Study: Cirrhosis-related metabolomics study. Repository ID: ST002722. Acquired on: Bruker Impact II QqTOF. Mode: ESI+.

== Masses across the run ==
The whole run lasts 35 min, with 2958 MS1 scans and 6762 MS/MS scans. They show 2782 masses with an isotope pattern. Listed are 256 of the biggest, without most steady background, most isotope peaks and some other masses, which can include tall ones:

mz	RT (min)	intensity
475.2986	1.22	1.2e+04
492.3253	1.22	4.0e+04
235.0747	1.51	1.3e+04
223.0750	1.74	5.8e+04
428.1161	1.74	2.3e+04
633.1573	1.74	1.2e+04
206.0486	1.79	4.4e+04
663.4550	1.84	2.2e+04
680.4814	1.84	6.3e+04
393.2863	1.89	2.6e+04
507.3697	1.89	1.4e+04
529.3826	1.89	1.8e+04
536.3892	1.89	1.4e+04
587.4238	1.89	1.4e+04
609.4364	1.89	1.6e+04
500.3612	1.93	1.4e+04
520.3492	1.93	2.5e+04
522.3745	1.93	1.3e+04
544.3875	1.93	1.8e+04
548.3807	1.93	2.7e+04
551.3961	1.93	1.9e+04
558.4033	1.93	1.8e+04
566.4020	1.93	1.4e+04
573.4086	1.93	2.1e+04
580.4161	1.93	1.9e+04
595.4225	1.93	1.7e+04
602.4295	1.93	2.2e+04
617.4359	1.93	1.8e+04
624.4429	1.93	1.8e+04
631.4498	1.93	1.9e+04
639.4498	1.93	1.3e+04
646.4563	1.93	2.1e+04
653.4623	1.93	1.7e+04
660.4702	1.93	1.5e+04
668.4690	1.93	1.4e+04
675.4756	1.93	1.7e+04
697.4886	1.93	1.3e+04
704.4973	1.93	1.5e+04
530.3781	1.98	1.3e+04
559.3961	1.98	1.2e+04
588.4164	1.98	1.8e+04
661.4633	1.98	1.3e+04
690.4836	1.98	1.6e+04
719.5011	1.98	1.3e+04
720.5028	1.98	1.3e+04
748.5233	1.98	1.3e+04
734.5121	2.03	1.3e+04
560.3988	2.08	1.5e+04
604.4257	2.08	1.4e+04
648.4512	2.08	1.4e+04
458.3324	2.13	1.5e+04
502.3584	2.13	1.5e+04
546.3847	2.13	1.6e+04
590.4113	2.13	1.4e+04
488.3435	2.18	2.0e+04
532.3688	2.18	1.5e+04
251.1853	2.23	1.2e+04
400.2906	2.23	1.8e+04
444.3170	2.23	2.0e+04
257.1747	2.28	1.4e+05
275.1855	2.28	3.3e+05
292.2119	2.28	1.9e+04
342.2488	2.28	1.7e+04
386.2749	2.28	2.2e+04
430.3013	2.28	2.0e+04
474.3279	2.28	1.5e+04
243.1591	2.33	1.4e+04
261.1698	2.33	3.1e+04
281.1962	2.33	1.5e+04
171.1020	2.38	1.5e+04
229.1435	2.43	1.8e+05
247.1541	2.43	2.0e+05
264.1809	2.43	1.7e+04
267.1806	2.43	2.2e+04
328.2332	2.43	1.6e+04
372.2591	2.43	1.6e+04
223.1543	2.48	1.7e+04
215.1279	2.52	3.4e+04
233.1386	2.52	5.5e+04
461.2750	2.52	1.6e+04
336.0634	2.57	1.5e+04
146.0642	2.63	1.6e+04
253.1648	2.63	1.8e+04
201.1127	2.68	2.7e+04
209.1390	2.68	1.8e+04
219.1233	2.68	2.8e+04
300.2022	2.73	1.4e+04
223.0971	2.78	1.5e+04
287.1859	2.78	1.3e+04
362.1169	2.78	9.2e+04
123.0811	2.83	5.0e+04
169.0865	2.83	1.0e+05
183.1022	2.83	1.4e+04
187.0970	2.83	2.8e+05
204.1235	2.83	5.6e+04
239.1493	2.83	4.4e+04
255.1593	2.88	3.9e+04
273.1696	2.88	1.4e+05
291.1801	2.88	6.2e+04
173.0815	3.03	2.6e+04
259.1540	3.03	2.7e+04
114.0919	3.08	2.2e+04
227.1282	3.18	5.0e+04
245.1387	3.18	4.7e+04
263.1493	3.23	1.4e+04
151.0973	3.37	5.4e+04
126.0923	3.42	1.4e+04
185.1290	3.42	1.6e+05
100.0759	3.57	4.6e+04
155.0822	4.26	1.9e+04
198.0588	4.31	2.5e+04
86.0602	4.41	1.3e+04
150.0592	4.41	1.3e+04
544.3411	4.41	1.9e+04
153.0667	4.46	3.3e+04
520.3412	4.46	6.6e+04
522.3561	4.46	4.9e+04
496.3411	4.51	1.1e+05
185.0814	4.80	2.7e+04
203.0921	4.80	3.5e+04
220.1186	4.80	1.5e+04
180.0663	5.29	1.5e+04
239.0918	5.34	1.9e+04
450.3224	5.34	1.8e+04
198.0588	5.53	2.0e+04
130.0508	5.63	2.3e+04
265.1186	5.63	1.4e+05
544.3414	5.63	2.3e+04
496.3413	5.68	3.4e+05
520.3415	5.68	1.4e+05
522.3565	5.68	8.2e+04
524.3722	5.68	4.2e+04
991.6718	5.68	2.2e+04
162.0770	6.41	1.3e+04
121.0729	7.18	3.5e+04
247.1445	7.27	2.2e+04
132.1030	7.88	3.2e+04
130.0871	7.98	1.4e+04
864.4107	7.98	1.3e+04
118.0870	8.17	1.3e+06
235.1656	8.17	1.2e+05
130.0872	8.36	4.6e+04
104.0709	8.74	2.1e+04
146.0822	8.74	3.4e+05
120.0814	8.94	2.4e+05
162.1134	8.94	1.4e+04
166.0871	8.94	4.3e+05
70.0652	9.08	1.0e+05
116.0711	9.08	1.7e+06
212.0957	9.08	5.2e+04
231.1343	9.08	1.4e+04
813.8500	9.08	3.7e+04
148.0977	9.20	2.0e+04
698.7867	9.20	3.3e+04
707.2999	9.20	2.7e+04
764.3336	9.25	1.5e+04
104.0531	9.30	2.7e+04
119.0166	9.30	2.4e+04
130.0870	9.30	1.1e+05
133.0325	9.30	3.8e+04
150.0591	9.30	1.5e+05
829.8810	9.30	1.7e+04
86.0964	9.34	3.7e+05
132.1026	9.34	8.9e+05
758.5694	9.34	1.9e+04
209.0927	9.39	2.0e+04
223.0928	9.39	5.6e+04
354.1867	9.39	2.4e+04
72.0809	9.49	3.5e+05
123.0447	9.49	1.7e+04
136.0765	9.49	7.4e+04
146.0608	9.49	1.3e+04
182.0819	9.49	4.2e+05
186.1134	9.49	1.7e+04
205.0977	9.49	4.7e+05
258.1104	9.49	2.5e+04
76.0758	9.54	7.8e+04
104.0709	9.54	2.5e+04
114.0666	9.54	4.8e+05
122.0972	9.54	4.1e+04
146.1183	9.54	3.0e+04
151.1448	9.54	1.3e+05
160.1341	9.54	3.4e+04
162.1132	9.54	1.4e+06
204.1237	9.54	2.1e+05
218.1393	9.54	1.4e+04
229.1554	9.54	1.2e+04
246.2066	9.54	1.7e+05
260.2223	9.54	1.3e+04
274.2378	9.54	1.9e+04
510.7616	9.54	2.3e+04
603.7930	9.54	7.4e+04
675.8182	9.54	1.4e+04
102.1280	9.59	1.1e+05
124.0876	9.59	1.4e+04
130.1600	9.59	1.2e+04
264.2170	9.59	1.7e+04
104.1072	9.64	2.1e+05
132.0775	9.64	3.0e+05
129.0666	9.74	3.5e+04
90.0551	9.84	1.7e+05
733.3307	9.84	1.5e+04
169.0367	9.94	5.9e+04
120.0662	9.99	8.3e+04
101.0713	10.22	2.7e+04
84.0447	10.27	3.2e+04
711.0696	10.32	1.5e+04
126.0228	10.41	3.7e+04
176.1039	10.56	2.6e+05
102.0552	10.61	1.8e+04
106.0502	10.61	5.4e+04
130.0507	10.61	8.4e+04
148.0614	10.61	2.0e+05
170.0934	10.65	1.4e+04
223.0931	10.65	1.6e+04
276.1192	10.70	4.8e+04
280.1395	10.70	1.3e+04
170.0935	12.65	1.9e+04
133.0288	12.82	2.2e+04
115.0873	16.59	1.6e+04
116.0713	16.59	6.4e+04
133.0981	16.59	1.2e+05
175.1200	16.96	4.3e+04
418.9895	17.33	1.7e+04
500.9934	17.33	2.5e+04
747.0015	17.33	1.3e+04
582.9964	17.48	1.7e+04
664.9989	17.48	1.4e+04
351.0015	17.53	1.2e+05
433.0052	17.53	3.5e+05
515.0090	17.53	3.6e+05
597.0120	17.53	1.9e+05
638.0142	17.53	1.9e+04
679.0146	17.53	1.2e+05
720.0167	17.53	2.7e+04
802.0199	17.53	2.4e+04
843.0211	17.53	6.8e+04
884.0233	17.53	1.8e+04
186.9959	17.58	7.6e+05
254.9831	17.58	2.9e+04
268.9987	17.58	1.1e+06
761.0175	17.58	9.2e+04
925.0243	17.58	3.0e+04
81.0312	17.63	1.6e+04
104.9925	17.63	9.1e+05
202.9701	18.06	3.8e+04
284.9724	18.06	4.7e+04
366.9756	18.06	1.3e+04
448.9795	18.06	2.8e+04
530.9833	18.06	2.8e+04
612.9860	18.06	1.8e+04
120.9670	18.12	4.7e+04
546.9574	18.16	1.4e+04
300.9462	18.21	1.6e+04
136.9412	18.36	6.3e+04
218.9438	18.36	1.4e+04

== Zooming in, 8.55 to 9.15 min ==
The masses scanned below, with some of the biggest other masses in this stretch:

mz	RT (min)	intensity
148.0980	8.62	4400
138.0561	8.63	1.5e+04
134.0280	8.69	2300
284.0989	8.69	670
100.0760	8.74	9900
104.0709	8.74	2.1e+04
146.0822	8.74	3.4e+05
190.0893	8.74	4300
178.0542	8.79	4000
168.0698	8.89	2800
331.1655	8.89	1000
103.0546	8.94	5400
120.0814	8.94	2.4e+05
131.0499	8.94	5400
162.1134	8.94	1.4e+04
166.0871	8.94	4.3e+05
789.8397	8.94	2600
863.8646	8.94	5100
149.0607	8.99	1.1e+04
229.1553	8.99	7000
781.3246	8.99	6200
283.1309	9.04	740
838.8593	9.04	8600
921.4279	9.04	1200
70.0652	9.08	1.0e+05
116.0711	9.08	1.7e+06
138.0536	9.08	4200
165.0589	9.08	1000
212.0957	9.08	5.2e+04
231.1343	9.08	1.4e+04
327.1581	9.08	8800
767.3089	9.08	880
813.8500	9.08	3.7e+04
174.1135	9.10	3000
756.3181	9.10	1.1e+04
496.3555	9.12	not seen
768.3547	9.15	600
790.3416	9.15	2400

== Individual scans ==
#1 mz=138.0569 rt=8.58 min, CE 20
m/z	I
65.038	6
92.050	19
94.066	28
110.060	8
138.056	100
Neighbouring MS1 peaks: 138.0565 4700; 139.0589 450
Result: Assigned ions: 94.066 C6H8N+, 92.050 C6H6N+. Composition C7H8NO2+; not identified further.

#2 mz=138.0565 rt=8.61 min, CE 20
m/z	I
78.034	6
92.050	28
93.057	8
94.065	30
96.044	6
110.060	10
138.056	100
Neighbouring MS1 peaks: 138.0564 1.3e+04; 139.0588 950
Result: Peaks explained: 110.060 C6H8NO+, 96.044 C5H6NO+, 94.065 C6H8N+, 92.050 C6H6N+, 78.034 C5H4N+. Composition C7H8NO2+; not identified further. Likely class: Pyridines and derivatives.

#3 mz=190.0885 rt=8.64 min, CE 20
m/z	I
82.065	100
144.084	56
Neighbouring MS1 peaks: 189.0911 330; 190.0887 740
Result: Peaks explained: 144.084 C7H14NS+, 82.065 C5H8N+. Ion C8H16NO2S+, likely [M+H]+ of C8H15NO2S; structure open.

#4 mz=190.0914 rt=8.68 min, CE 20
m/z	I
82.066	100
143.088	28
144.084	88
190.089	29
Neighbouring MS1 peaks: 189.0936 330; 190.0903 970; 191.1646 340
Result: Peaks explained: 144.084 C7H14NS+, 82.066 C5H8N+. Ion C8H16NO2S+, likely [M+H]+ of C8H15NO2S; structure open.

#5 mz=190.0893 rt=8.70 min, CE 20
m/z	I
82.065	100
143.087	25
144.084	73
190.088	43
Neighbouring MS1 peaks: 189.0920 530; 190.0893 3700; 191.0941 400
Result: Assigned ions: 144.084 C7H14NS+, 82.065 C5H8N+. Ion C8H16NO2S+, likely [M+H]+ of C8H15NO2S; structure open.

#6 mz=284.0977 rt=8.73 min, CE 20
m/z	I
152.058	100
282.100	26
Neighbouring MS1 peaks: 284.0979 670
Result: [M+H]+ of C10H13N5O5; a weak lead is Guanosine, Nc1nc2c(ncn2C2OC(CO)C(O)C2O)c(=O)[nH]1 or something close to it. This scan alone may not settle the call.
Structure candidates for C10H13N5O5 [M+H]+, most likely first:
  Guanosine, Nc1nc2c(ncn2C2OC(CO)C(O)C2O)c(=O)[nH]1 (0.12)
  Crotonoside, Nc1nc(O)nc2c1ncn2C1OC(CO)C(O)C1O (0.05)
  other (0.83)

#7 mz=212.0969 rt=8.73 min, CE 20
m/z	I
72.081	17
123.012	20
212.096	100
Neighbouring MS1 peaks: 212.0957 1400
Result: Composition C7H18NO4S+; not identified further. This scan alone may not settle the call.

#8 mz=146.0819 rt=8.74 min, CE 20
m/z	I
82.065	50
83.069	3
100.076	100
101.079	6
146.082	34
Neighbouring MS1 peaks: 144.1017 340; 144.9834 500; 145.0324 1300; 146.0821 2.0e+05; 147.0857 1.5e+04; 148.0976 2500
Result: Assigned ions: 100.076 C5H10NO+, 82.065 C5H8N+. Ion C6H12NO3+, likely [M+H]+ of C6H11NO3; structure open.
Structure candidates for C6H11NO3 [M+H]+, most likely first:
  CN1CC(O)CC1C(=O)O (0.30)
  O=C(O)C1CCC(O)CN1 (0.09)
  other (0.61)

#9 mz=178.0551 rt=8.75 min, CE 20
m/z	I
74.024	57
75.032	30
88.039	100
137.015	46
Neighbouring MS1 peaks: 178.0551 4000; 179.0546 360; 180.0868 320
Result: [M+H]+ of C6H11NO3S, probably 2-amino-3-prop-2-enylsulfinylpropanoic acid, C=CC[S+]([O-])CC(N)C(=O)O.
Structure candidates for C6H11NO3S [M+H]+, most likely first:
  2-amino-3-prop-2-enylsulfinylpropanoic acid, C=CC[S+]([O-])CC(N)C(=O)O (0.71)
  other (0.29)

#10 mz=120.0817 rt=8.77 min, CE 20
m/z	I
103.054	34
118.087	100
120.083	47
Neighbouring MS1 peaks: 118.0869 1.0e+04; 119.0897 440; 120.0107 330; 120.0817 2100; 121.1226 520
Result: Composition C8H10N+; not identified further. This scan alone may not settle the call. Some main peaks are unassigned, so the spectrum may be mixed.

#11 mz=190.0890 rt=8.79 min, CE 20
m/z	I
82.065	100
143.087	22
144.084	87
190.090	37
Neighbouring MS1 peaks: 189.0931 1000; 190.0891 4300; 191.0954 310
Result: Peaks explained: 144.084 C7H14NS+, 82.065 C5H8N+. Ion C8H16NO2S+, likely [M+H]+ of C8H15NO2S; structure open.

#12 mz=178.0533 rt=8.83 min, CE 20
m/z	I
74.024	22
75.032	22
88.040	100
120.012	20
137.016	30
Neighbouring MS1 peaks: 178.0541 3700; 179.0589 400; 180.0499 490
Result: Peaks explained: 120.012 C3H6NO2S+, 88.040 C3H6NO2+, 74.024 C2H4NO2+. Level 2: 2-amino-3-prop-2-enylsulfinylpropanoic acid | C6H11NO3S | [M+H]+ | C=CCS(=O)CC(N)C(=O)O

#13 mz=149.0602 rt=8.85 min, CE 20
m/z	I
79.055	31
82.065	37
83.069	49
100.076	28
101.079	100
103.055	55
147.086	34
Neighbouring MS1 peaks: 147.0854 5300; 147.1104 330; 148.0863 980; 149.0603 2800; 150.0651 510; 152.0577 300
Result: Fragments: 103.055 C8H7+, 79.055 C6H7+. Ion C9H9O2+, likely [M+H]+ of C9H8O2; structure open. Some main peaks are unassigned, so the spectrum may be mixed.

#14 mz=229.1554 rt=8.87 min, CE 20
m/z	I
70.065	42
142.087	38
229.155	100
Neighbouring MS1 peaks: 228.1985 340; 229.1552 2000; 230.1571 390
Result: Peaks explained: 142.087 C7H12NO2+, 70.065 C4H8N+. Best ion formula, uncertain: C11H21N2O3+. Likely class: Carboxylic acids and derivatives.

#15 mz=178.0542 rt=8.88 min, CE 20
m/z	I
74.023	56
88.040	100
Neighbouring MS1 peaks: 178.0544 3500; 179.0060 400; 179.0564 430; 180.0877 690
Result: Tentatively 2-amino-3-prop-2-enylsulfinylpropanoic acid, C=CC[S+]([O-])CC(N)C(=O)O (C6H11NO3S, [M+H]+). Likely class: Carboxylic acids and derivatives. This scan alone may not settle the call.
Structure candidates for C6H11NO3S [M+H]+, most likely first:
  2-amino-3-prop-2-enylsulfinylpropanoic acid, C=CC[S+]([O-])CC(N)C(=O)O (0.67)
  other (0.33)

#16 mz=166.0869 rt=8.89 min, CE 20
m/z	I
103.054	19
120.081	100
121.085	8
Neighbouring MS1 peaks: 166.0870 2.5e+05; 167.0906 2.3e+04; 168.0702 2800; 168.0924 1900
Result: Losses: CH2O2 (formic acid (or H2O + CO)) to 120.081. Marker ions: 120.081 phenylalanine immonium. [M+H]+, C9H11NO2, NC(Cc1ccccc1)C(=O)O, Phenylalanine [level 2]

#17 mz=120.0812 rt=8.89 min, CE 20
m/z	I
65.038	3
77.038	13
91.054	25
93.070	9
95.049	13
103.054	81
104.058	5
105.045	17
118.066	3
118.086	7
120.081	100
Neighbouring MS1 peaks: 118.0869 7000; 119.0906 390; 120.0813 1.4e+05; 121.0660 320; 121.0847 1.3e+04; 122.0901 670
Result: Comes out with scan 16, whose fragments include this mass, so it may be a piece formed before the scan. Going by this scan only: Fragments: 103.054 C8H7+, 93.070 C7H9+, 91.054 C7H7+, 77.038 C6H5+. Composition C8H10N+; not identified further. Possibly formed in the source.

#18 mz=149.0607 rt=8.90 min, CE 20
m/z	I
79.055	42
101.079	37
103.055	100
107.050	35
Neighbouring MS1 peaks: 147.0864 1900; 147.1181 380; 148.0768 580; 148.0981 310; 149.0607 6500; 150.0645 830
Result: Assigned product ions: 107.050 C7H7O+, 103.055 C8H7+, 79.055 C6H7+. Ion C9H9O2+, likely [M+H]+ of C9H8O2; structure open.
Structure candidates for C9H8O2 [M+H]+, most likely first:
  3,3a-dihydrocyclohepta[b]furan-2-one, O=C1CC2C=CC=CC=C2O1 (0.12)
  Cinnamic acid, O=C(O)C=Cc1ccccc1 (0.05)
  other (0.83)

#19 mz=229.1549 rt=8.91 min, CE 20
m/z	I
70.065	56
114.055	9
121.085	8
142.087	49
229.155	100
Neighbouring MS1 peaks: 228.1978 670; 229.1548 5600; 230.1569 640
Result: Fragment formulas: 142.087 C7H12NO2+, 121.085 C5H13O3+, 114.055 C5H8NO2+, 70.065 C4H8N+. Best ion formula, uncertain: C11H21N2O3+.

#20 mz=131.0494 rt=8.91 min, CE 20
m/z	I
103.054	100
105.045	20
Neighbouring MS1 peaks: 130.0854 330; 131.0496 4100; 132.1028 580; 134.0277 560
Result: Composition C9H7O+; not identified further. This scan alone may not settle the call.

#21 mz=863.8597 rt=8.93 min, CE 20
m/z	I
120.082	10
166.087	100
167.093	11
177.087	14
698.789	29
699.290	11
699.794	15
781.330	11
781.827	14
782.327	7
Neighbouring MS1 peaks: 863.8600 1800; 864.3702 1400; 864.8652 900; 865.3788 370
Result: Likely multiply charged ion. This ion alone may not settle the call.

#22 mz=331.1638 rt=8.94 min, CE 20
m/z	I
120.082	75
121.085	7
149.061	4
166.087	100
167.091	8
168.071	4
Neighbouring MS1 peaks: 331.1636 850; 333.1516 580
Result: Elutes with scan 16, and the two masses fit one molecule, C9H11NO2, as [M+H]+ there and [2M+H]+ here. That would make the ion C18H23N2O4+.

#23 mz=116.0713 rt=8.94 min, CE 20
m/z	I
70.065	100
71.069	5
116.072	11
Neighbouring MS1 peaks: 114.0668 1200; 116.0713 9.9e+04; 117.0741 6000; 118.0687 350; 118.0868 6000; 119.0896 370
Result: [M+H]+ of C5H9NO2; probably Proline, O=C(O)C1CCCN1 or a near isomer. Likely class: Carboxylic acids and derivatives.
Structure candidates for C5H9NO2 [M+H]+, most likely first:
  Proline, O=C(O)C1CCCN1 (0.46)
  other (0.54)

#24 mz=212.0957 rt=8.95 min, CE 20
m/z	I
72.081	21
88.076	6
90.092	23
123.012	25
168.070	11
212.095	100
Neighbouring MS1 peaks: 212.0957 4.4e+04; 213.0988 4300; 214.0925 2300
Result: Assigned product ions: 123.012 C3H7O3S+, 90.092 C4H12NO+, 72.081 C4H10N+. Composition C7H18NO4S+; not identified further.

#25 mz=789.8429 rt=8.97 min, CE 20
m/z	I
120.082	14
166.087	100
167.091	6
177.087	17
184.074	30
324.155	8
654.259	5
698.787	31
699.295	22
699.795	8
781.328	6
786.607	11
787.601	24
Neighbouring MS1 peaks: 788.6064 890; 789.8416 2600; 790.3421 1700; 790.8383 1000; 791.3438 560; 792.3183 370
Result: Mass differences fit C3H9NO2 to 698.787. Fragments with one fitting formula: 120.082 C8H10N+.

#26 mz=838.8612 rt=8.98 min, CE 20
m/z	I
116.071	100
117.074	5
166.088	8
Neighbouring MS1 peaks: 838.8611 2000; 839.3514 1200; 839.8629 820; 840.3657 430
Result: Likely multiply charged ion. This ion alone may not settle the call.

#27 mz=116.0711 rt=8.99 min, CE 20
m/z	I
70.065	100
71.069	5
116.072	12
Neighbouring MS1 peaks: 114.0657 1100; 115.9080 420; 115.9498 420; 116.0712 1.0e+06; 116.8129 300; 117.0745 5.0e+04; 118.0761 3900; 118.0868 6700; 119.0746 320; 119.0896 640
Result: Composition C5H10NO2+; not identified further. Likely class: Carboxylic acids and derivatives. Possibly formed in the source.

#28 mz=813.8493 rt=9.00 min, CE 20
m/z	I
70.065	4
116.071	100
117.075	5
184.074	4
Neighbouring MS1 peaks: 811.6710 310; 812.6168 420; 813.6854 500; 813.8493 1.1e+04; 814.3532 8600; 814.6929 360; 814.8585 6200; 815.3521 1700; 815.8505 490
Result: Likely multiply charged ion. This ion alone may not settle the call.

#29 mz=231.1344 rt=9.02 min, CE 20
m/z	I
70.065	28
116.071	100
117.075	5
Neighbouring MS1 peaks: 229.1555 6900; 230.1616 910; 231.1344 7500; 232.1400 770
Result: Appears at about the same time as scan 23, and the two masses fit one molecule, C5H9NO2, as [M+H]+ there and [2M+H]+ here. That would make the ion C10H19N2O4+.

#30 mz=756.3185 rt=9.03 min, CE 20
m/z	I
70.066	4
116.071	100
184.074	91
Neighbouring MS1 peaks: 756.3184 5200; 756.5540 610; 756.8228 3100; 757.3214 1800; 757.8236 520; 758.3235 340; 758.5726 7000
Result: Likely multiply charged ion. This ion alone may not settle the call.

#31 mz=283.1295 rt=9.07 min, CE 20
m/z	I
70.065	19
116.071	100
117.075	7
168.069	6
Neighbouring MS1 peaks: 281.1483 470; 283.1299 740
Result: Ranked ion formulas (unconfirmed): C13H19N2O5+ 0.26. Fragments with one fitting formula: 116.071 C5H10NO2+, 70.065 C4H8N+.

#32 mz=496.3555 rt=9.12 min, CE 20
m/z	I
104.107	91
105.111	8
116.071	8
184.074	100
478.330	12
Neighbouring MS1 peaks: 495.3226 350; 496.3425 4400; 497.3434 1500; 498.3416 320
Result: Fragments with one fitting formula: 116.071 C5H10NO2+, 104.107 C5H14NO+.

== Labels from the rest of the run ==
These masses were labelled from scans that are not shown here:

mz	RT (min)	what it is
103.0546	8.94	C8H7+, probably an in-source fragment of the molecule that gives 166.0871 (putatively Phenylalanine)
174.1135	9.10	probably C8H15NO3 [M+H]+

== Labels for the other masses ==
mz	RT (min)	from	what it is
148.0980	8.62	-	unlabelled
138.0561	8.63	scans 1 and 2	C7H8NO2+
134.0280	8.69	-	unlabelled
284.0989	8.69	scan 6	tentatively Guanosine or an isomer, C10H13N5O5 [M+H]+
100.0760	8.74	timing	probably an in-source fragment of the molecule that gives 146.0822 (C6H11NO3)
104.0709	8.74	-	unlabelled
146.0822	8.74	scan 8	probably C6H11NO3 [M+H]+
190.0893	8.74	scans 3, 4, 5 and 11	probably C8H15NO2S [M+H]+
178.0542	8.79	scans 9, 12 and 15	likely 2-amino-3-prop-2-enylsulfinylpropanoic acid, C6H11NO3S [M+H]+
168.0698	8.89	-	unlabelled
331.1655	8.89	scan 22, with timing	probably [2M+H]+ of the molecule that gives 166.0871 (putatively Phenylalanine)
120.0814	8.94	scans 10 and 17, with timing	C8H10N+, probably an in-source fragment of the molecule that gives 166.0871 (putatively Phenylalanine)
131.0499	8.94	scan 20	probably C9H7O+
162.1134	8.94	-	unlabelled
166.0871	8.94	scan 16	putatively Phenylalanine, C9H11NO2 [M+H]+
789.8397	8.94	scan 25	unlabelled
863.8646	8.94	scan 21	probably a multiply charged ion
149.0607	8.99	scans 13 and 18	probably C9H8O2 [M+H]+ (the spectrum may be mixed)
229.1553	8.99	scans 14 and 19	tentatively C11H21N2O3+
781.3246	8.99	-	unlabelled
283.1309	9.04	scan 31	unlabelled
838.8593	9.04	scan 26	probably a multiply charged ion
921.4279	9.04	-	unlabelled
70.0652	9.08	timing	probably an in-source fragment of the molecule that gives 116.0711 (likely Proline or an isomer)
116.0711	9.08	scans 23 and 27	likely Proline or an isomer, C5H9NO2 [M+H]+
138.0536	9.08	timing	probably [M+Na]+ of the molecule that gives 116.0711 (likely Proline or an isomer)
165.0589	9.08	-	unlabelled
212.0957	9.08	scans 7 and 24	probably C7H18NO4S+
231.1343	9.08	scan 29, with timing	probably [2M+H]+ of the molecule that gives 116.0711 (likely Proline or an isomer)
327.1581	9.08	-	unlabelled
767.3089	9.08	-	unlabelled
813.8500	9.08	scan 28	probably a multiply charged ion
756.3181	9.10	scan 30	probably a multiply charged ion
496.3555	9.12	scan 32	unlabelled
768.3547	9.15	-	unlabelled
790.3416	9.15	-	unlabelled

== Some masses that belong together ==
- At 8.74 min, 2 masses probably come from one molecule, C6H11NO3: 146.0822 [M+H]+ and 100.0760 fragment.
- At 8.94 min, 4 masses probably come from one molecule, putatively Phenylalanine (C9H11NO2): 166.0871 [M+H]+, 331.1655 [2M+H]+, 103.0546 fragment and 120.0814 fragment.
- At 9.08 min, 4 masses probably come from one molecule, likely Proline or an isomer (C5H9NO2): 116.0711 [M+H]+, 138.0536 [M+Na]+, 231.1343 [2M+H]+ and 70.0652 fragment.